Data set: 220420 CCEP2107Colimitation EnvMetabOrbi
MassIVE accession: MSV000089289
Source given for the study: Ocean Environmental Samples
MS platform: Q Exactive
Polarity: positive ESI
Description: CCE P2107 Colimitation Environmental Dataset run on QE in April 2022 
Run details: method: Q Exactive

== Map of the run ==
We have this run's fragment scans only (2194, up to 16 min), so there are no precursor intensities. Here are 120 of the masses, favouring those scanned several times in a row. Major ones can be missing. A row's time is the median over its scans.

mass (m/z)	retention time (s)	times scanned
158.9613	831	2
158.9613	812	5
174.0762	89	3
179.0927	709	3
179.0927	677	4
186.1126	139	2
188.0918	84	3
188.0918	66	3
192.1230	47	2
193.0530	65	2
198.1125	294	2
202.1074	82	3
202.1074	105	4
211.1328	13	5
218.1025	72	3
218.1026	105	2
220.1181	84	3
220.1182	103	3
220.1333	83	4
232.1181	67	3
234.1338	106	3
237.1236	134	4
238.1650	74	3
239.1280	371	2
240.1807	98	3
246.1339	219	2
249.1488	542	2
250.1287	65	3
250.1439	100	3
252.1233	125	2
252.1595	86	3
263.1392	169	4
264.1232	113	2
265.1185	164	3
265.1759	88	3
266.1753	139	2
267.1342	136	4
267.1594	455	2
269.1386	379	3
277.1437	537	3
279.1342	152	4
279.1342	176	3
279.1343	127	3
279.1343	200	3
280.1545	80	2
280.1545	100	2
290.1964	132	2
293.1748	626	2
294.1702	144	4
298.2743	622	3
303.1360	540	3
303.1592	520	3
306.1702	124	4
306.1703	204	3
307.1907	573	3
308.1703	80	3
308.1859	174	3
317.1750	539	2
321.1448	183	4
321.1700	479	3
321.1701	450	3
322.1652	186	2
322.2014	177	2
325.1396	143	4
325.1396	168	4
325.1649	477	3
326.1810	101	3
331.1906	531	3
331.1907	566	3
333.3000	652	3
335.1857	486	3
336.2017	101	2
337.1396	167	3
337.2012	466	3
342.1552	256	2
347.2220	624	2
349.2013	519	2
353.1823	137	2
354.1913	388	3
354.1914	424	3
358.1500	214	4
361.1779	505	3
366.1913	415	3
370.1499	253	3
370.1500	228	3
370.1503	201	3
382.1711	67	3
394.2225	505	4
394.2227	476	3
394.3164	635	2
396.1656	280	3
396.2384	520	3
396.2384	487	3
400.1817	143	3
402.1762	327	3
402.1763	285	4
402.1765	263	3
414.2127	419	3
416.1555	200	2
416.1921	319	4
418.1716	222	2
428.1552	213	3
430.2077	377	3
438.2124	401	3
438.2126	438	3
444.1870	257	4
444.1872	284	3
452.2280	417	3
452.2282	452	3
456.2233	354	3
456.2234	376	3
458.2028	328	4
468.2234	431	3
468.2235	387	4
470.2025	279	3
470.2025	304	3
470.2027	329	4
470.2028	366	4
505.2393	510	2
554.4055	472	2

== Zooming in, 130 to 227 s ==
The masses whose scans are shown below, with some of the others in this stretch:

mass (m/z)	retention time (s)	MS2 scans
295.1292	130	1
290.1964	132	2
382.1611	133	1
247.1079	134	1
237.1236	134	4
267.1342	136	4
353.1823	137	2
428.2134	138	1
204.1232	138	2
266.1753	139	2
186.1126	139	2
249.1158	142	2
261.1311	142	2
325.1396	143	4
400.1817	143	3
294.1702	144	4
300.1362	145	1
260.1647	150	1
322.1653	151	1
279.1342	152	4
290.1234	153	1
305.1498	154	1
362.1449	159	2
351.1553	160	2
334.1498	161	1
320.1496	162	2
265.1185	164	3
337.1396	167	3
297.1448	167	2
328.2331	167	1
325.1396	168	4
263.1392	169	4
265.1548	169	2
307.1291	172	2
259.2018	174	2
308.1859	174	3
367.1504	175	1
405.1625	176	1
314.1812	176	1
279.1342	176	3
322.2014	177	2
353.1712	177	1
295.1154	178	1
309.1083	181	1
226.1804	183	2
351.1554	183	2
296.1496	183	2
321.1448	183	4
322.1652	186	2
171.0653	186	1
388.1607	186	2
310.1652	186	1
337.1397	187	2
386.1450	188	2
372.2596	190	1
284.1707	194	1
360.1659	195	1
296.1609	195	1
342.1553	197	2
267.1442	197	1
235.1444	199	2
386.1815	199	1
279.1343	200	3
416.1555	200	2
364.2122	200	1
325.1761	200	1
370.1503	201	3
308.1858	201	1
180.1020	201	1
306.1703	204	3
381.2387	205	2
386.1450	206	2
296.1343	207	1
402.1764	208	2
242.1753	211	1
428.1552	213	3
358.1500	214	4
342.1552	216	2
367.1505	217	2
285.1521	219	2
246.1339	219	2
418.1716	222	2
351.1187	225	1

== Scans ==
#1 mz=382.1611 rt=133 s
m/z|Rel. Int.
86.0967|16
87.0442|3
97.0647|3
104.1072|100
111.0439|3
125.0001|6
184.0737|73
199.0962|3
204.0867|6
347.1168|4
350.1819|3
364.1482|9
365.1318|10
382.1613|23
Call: Level 4: C17H23N3O7 | [M+H]+.
Annotated peaks: 86.0967 C5H12N+; 104.1072 C5H14NO+; 204.0867 C8H14NO5+; 382.1613 precursor

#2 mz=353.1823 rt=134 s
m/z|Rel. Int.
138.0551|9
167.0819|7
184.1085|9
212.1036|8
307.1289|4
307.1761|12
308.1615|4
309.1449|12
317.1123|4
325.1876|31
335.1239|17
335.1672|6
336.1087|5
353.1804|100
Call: Ion formula C16H25N4O5+; adduct and structure open.
Annotated peaks: 138.0551 C7H8NO2+; 167.0819 C8H11N2O2+; 184.1085 C8H14N3O2+; 212.1036 C9H14N3O3+; 307.1289 C15H19N2O5+ (CH6N2 lost); 307.1761 C15H23N4O3+ (CH2O2 lost); 308.1615 C15H22N3O4+ (CH3NO lost); 309.1449 C15H21N2O5+ (CH4N2 lost); 325.1876 C15H25N4O4+ (CO lost); 353.1804 precursor

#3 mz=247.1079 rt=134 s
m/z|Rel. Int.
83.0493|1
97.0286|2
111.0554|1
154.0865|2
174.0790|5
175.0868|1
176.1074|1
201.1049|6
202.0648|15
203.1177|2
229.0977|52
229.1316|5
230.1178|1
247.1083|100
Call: Ion formula C13H15N2O3+; adduct and structure open.
Annotated peaks: 229.0977 C13H13N2O2+ (H2O lost); 247.1083 precursor

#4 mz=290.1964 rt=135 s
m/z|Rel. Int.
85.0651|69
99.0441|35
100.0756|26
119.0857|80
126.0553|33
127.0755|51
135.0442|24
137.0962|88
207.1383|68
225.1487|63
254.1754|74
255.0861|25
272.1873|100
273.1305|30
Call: Ion formula C14H28NO5+; adduct and structure open.
Annotated peaks: 85.0651 C5H9O+; 99.0441 C5H7O2+; 100.0756 C5H10NO+; 119.0857 C9H11+; 126.0553 C6H8NO2+; 127.0755 C7H11O2+; 135.0442 C8H7O2+; 137.0962 C9H13O+; 207.1383 C13H19O2+; 225.1487 C13H21O3+; 254.1754 C14H24NO3+ (2 H2O lost)

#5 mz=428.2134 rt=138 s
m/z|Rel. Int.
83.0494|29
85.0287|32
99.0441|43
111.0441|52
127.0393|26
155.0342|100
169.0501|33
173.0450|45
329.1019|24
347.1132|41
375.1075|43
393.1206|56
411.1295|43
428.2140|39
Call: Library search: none. Formula: undetermined. Low-mass fragments fit 173.0450 C7H9O5+, 169.0501 C8H9O4+, 155.0342 C7H7O4+, 127.0393 C6H7O3+, 111.0441 C6H7O2+, 99.0441 C5H7O2+, 85.0287 C4H5O2+, 83.0494 C5H7O+.

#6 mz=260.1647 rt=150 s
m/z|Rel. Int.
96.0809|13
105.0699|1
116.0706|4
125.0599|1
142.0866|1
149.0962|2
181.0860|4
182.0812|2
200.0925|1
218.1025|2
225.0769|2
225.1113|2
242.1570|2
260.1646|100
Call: Ion formula C16H22NO2+; adduct and structure open.
Annotated peaks: 96.0809 C6H10N+; 105.0699 C8H9+; 116.0706 C5H10NO2+; 125.0599 C7H9O2+; 142.0866 C7H12NO2+; 149.0962 C10H13O+; 260.1646 precursor

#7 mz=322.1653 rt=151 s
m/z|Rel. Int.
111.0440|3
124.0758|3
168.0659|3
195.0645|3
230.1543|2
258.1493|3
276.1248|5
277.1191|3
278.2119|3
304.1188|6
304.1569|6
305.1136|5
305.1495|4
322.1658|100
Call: Best ion formula, uncertain: C17H24NO5+.
Annotated peaks: 111.0440 C6H7O2+; 124.0758 C7H10NO+; 168.0659 C8H10NO3+; 195.0645 C10H11O4+; 230.1543 C15H20NO+ (C2H4O4 lost); 258.1493 C16H20NO2+ (CH2O2 + H2O lost); 322.1658 precursor

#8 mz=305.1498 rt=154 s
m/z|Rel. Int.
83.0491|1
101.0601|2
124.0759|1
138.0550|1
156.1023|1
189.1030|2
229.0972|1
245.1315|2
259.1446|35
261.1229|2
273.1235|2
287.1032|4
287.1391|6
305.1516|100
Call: Ion formula C16H21N2O4+; adduct and structure open.
Annotated peaks: 83.0491 C5H7O+; 101.0601 C5H9O2+; 189.1030 C11H13N2O+; 259.1446 C15H19N2O2+ (CH2O2 lost); 261.1229 C14H17N2O3+ (C2H4O lost); 273.1235 C15H17N2O3+ (CH4O lost); 287.1391 C16H19N2O3+ (H2O lost); 305.1516 precursor

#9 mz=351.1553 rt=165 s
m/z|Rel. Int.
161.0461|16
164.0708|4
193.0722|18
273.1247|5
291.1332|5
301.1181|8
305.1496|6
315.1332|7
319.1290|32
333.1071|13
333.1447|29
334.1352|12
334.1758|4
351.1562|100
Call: Best ion formula, uncertain: C17H23N2O6+. This scan alone may not settle the call.
Annotated peaks: 164.0708 C9H10NO2+; 273.1247 C15H17N2O3+ (C2H6O3 lost); 301.1181 C16H17N2O4+; 305.1496 C16H21N2O4+ (CH2O2 lost); 315.1332 C17H19N2O4+ (2 H2O lost); 319.1290 C16H19N2O5+ (CH4O lost); 333.1447 C17H21N2O5+ (H2O lost); 351.1562 precursor

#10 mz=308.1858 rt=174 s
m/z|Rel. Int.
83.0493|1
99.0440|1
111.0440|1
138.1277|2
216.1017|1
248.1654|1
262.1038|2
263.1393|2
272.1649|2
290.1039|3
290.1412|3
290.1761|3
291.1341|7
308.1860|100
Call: Best ion formula, uncertain: C17H26NO4+.
Annotated peaks: 83.0493 C5H7O+; 99.0440 C5H7O2+; 111.0440 C6H7O2+; 138.1277 C9H16N+; 248.1654 C15H22NO2+ (C2H4O2 lost); 272.1649 C17H22NO2+ (2 H2O lost); 290.1761 C17H24NO3+ (H2O lost); 308.1860 precursor

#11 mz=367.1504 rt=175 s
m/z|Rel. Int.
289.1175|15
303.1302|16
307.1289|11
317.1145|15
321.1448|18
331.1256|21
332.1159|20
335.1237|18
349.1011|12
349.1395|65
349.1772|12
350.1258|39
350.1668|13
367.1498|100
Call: Ion formula C17H23N2O7+; adduct and structure open.

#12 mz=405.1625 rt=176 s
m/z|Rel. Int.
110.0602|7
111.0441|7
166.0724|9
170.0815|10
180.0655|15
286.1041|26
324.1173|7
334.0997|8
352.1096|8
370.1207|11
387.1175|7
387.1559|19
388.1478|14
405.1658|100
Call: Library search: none. Formula: undetermined. Low-mass fragments fit 170.0815 C8H12NO3+, 166.0724 C6H8N5O+, 111.0441 C6H7O2+, 110.0602 C6H8NO+.

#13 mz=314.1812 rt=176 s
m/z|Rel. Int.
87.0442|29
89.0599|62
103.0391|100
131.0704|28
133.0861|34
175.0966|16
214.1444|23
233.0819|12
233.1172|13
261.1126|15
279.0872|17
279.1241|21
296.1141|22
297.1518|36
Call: Best ion formula, uncertain: C12H28NO8+.
Annotated peaks: 87.0442 C4H7O2+; 89.0599 C4H9O2+; 103.0391 C4H7O3+; 131.0704 C6H11O3+; 133.0861 C6H13O3+; 214.1444 C11H20NO3+

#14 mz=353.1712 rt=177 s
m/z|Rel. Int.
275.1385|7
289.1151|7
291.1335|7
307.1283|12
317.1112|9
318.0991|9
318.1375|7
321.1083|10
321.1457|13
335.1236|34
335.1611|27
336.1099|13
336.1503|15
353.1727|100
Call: Best ion formula, uncertain: C17H25N2O6+. This scan alone may not settle the call.

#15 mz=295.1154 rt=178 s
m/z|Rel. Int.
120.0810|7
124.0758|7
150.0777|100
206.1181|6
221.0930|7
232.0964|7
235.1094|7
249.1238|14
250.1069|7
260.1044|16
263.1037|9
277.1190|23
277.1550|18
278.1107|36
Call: Best ion formula, uncertain: C13H20NaO6+. The call may need more than this one scan.

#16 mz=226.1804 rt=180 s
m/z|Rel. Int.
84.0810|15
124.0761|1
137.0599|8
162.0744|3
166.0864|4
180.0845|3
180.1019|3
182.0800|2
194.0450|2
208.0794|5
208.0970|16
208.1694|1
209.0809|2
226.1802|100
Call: Best ion formula, uncertain: C13H24NO2+.

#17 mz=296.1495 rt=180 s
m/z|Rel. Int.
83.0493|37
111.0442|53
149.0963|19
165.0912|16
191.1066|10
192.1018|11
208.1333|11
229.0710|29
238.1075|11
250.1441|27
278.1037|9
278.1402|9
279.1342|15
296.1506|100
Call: Likely formula C15H21NO5 ([M+H]+, ion C15H22NO5+).
Annotated peaks: 83.0493 C5H7O+; 111.0442 C6H7O2+; 149.0963 C10H13O+; 165.0912 C10H13O2+; 191.1066 C12H15O2+; 192.1018 C11H14NO2+; 208.1333 C12H18NO2+ (C3H4O3 lost); 238.1075 C12H16NO4+ (C3H6O lost); 250.1441 C14H20NO3+ (CH2O2 lost); 296.1506 precursor

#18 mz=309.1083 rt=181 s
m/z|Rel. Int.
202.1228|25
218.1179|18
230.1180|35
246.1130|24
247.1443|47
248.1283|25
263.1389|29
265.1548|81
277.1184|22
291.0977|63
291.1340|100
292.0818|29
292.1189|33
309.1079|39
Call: Best ion formula, uncertain: C14H17N2O6+.

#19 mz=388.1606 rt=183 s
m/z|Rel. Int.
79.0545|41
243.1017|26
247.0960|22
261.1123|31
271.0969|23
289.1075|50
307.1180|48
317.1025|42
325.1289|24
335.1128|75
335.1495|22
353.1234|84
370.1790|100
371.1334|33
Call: Likely formula C17H22O9 ([M+NH4]+, ion C17H26NO9+).
Annotated peaks: 79.0545 C6H7+; 243.1017 C15H15O3+; 247.0960 C14H15O4+; 261.1123 C15H17O4+; 271.0969 C16H15O4+; 289.1075 C16H17O5+; 307.1180 C16H19O6+; 317.1025 C17H17O6+; 325.1289 C16H21O7+ (CH5NO2 lost); 335.1128 C17H19O7+ (2 H2O + NH3 lost); 353.1234 C17H21O8+ (H2O + NH3 lost); 371.1334 C17H23O9+ (NH3 lost)

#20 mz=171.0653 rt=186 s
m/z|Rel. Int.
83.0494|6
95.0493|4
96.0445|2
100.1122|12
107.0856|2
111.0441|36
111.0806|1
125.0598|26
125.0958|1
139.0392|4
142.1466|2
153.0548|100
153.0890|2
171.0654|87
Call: Likely formula C8H10O4 ([M+H]+, ion C8H11O4+).
Annotated peaks: 83.0494 C5H7O+ (C3H4O3 lost); 111.0441 C6H7O2+ (C2H4O2 lost); 125.0598 C7H9O2+ (CH2O2 lost); 139.0392 C7H7O3+ (CH4O lost); 153.0548 C8H9O3+ (H2O lost); 171.0654 precursor

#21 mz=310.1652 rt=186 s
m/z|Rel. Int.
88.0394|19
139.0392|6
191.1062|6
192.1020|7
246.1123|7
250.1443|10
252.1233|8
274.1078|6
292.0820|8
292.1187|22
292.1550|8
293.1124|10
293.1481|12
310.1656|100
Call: Ion formula C16H24NO5+; adduct and structure open.
Annotated peaks: 88.0394 C3H6NO2+; 139.0392 C7H7O3+; 191.1062 C12H15O2+; 192.1020 C11H14NO2+; 246.1123 C14H16NO3+; 250.1443 C14H20NO3+ (C2H4O2 lost); 252.1233 C13H18NO4+ (C3H6O lost); 292.1550 C16H22NO4+ (H2O lost); 310.1656 precursor

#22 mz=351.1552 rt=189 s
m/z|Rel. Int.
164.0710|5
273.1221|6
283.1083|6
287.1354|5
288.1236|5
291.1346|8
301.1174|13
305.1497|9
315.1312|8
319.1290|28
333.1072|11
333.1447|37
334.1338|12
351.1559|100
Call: Best ion formula, uncertain: C17H23N2O6+.
Annotated peaks: 164.0710 C9H10NO2+; 283.1083 C16H15N2O3+; 288.1236 C16H18NO4+ (CH5NO2 lost); 291.1346 C15H19N2O4+ (C2H4O2 lost); 305.1497 C16H21N2O4+ (CH2O2 lost); 319.1290 C16H19N2O5+ (CH4O lost); 333.1447 C17H21N2O5+ (H2O lost); 351.1559 precursor

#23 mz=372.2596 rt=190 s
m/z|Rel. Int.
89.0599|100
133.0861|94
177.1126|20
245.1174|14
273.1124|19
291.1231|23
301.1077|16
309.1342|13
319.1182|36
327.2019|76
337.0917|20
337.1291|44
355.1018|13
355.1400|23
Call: Likely formula C16H34O8 ([M+NH4]+, ion C16H38NO8+). This scan alone may not settle the call.
Annotated peaks: 89.0599 C4H9O2+; 133.0861 C6H13O3+; 177.1126 C8H17O4+; 327.2019 C14H31O8+ (C2H7N lost)

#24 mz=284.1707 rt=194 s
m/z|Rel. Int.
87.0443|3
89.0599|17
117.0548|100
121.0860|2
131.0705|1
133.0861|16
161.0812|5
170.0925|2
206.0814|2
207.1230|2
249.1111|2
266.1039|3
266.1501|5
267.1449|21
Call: [M+NH4]+ of C11H22O7; best candidate, uncertain: COC(=O)COCCOCCOCCOCCO.
Structure candidates for C11H22O7 [M+NH4]+, most likely first: COC(=O)COCCOCCOCCOCCO (0.69); other (0.31)
Annotated peaks: 89.0599 C4H9O2+; 117.0548 C5H9O3+; 133.0861 C6H13O3+; 267.1449 C11H23O7+ (NH3 lost)

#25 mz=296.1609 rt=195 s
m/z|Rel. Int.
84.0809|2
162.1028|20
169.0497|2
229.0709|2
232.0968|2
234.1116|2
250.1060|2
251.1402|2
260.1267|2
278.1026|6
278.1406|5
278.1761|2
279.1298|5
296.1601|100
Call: Best ion formula, uncertain: C14H22N3O4+. This ion alone may not settle the call.
Annotated peaks: 84.0809 C5H10N+; 162.1028 C9H12N3+; 169.0497 C8H9O4+; 232.0968 C13H14NO3+; 251.1402 C13H19N2O3+ (CH3NO lost); 296.1601 precursor

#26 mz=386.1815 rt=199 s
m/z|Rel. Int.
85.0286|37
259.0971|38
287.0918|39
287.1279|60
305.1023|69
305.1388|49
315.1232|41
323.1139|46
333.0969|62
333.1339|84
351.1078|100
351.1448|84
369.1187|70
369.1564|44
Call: Likely formula C18H24O8 ([M+NH4]+, ion C18H28NO8+).
Annotated peaks: 85.0286 C4H5O2+; 259.0971 C15H15O4+; 287.0918 C16H15O5+; 287.1279 C17H19O4+; 305.1023 C16H17O6+; 305.1388 C17H21O5+; 315.1232 C18H19O5+; 323.1139 C16H19O7+; 333.1339 C18H21O6+ (2 H2O + NH3 lost); 351.1448 C18H23O7+ (H2O + NH3 lost)

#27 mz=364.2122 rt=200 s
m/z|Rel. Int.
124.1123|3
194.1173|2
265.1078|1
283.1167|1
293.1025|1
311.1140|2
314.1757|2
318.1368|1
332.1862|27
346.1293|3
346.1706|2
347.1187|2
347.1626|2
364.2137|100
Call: Likely formula C20H29NO5 ([M+H]+, ion C20H30NO5+).
Annotated peaks: 124.1123 C8H14N+; 194.1173 C11H16NO2+; 265.1078 C14H17O5+ (C6H13N lost); 314.1757 C19H24NO3+; 332.1862 C19H26NO4+ (CH4O lost); 364.2137 precursor

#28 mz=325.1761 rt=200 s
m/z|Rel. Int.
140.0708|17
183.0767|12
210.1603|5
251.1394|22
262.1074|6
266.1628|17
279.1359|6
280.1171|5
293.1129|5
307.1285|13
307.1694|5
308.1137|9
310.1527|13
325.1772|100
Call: Best ion formula, uncertain: C16H25N2O5+.
Annotated peaks: 140.0708 C7H10NO2+; 183.0767 C8H11N2O3+; 251.1394 C13H19N2O3+ (C3H6O2 lost); 262.1074 C14H16NO4+; 266.1628 C14H22N2O3+•; 310.1527 C15H22N2O5+•; 325.1772 precursor

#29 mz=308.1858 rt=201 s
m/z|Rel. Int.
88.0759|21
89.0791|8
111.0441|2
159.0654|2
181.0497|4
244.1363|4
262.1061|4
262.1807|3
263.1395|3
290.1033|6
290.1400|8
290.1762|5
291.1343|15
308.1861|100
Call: Best ion formula, uncertain: C17H26NO4+.

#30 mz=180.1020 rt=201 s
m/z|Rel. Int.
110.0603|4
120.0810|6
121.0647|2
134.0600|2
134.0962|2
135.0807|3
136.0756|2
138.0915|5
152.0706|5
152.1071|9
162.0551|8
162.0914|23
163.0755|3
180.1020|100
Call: Likely formula C10H13NO2 ([M+H]+, ion C10H14NO2+).
Annotated peaks: 110.0603 C6H8NO+ (C4H6O lost); 120.0810 C8H10N+ (C2H4O2 lost); 121.0647 C8H9O+ (C2H5NO lost); 134.0600 C8H8NO+ (C2H6O lost); 134.0962 C9H12N+ (CH2O2 lost); 135.0807 C9H11O+ (CH3NO lost); 136.0756 C8H10NO+ (C2H4O lost); 138.0915 C8H12NO+ (C2H2O lost); 152.0706 C8H10NO2+ (C2H4 lost); 152.1071 C9H14NO+ (CO lost); 162.0914 C10H12NO+ (H2O lost); 163.0755 C10H11O2+ (NH3 lost); 180.1020 precursor

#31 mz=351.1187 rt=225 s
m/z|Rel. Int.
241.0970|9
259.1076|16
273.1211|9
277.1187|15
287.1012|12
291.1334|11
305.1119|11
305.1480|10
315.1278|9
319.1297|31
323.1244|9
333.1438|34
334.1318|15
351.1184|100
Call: Best ion formula, uncertain: C16H19N2O7+.

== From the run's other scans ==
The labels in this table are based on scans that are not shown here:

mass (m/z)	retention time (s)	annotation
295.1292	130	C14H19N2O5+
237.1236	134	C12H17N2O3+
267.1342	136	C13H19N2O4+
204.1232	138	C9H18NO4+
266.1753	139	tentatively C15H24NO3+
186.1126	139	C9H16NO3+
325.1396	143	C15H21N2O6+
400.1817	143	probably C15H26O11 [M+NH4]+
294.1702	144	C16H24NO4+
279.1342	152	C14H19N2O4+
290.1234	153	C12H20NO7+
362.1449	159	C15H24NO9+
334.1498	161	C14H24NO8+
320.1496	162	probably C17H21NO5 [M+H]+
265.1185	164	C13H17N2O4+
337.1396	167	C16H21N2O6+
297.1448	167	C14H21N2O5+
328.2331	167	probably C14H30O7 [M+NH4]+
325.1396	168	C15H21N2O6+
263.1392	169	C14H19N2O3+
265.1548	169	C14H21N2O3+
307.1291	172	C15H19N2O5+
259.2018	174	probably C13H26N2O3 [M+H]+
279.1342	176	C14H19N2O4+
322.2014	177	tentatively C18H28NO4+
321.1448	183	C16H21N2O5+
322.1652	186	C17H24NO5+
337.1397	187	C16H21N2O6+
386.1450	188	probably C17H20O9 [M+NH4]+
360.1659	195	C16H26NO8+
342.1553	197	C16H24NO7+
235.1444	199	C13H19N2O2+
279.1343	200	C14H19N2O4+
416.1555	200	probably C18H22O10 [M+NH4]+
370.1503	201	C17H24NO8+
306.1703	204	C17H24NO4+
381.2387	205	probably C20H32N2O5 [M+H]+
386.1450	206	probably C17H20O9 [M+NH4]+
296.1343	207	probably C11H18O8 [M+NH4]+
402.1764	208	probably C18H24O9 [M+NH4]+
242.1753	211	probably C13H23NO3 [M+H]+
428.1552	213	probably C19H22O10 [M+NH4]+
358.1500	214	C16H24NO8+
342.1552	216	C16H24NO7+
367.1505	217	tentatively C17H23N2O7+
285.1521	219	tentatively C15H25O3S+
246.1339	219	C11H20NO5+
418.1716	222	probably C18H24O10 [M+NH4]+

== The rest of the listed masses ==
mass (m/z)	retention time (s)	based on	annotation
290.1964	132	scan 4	C14H28NO5+
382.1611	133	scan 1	probably C17H23N3O7 [M+H]+
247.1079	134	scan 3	C13H15N2O3+
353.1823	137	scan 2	C16H25N4O5+
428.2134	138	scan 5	unknown
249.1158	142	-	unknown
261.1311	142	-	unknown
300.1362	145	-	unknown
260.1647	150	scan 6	C16H22NO2+
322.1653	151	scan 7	tentatively C17H24NO5+
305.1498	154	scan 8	C16H21N2O4+
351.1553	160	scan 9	tentatively C17H23N2O6+
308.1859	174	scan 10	tentatively C17H26NO4+
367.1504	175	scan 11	probably C17H23N2O7+
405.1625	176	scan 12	unknown
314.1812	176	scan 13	tentatively C12H28NO8+
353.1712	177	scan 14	tentatively C17H25N2O6+
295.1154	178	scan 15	tentatively C13H20NaO6+
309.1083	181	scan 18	tentatively C14H17N2O6+
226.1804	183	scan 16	tentatively C13H24NO2+
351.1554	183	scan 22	tentatively C17H23N2O6+
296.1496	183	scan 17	probably C15H21NO5 [M+H]+
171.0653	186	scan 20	probably C8H10O4 [M+H]+
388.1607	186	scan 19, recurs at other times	probably C17H22O9 [M+NH4]+ (perhaps background, or a peak's tail)
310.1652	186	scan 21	C16H24NO5+
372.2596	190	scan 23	probably C16H34O8 [M+NH4]+
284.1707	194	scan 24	tentatively COC(=O)COCCOCCOCCOCCO, C11H22O7 [M+NH4]+, usually a lab contaminant
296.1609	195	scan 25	tentatively C14H22N3O4+
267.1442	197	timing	probably [M+H]+ of the molecule that gives 284.1707 (tentatively COC(=O)COCCOCCOCCOCCO), usually a lab contaminant
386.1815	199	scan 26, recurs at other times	probably C18H24O8 [M+NH4]+ (perhaps background, or a peak's tail)
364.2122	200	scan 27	probably C20H29NO5 [M+H]+
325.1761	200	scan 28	tentatively C16H25N2O5+
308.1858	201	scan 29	tentatively C17H26NO4+
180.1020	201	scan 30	probably C10H13NO2 [M+H]+
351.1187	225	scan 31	tentatively C16H19N2O7+

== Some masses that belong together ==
- At 194 s, 2 masses probably come from one molecule, tentatively COC(=O)COCCOCCOCCOCCO (C11H22O7), usually a lab contaminant: 284.1707 [M+NH4]+ and 267.1442 [M+H]+.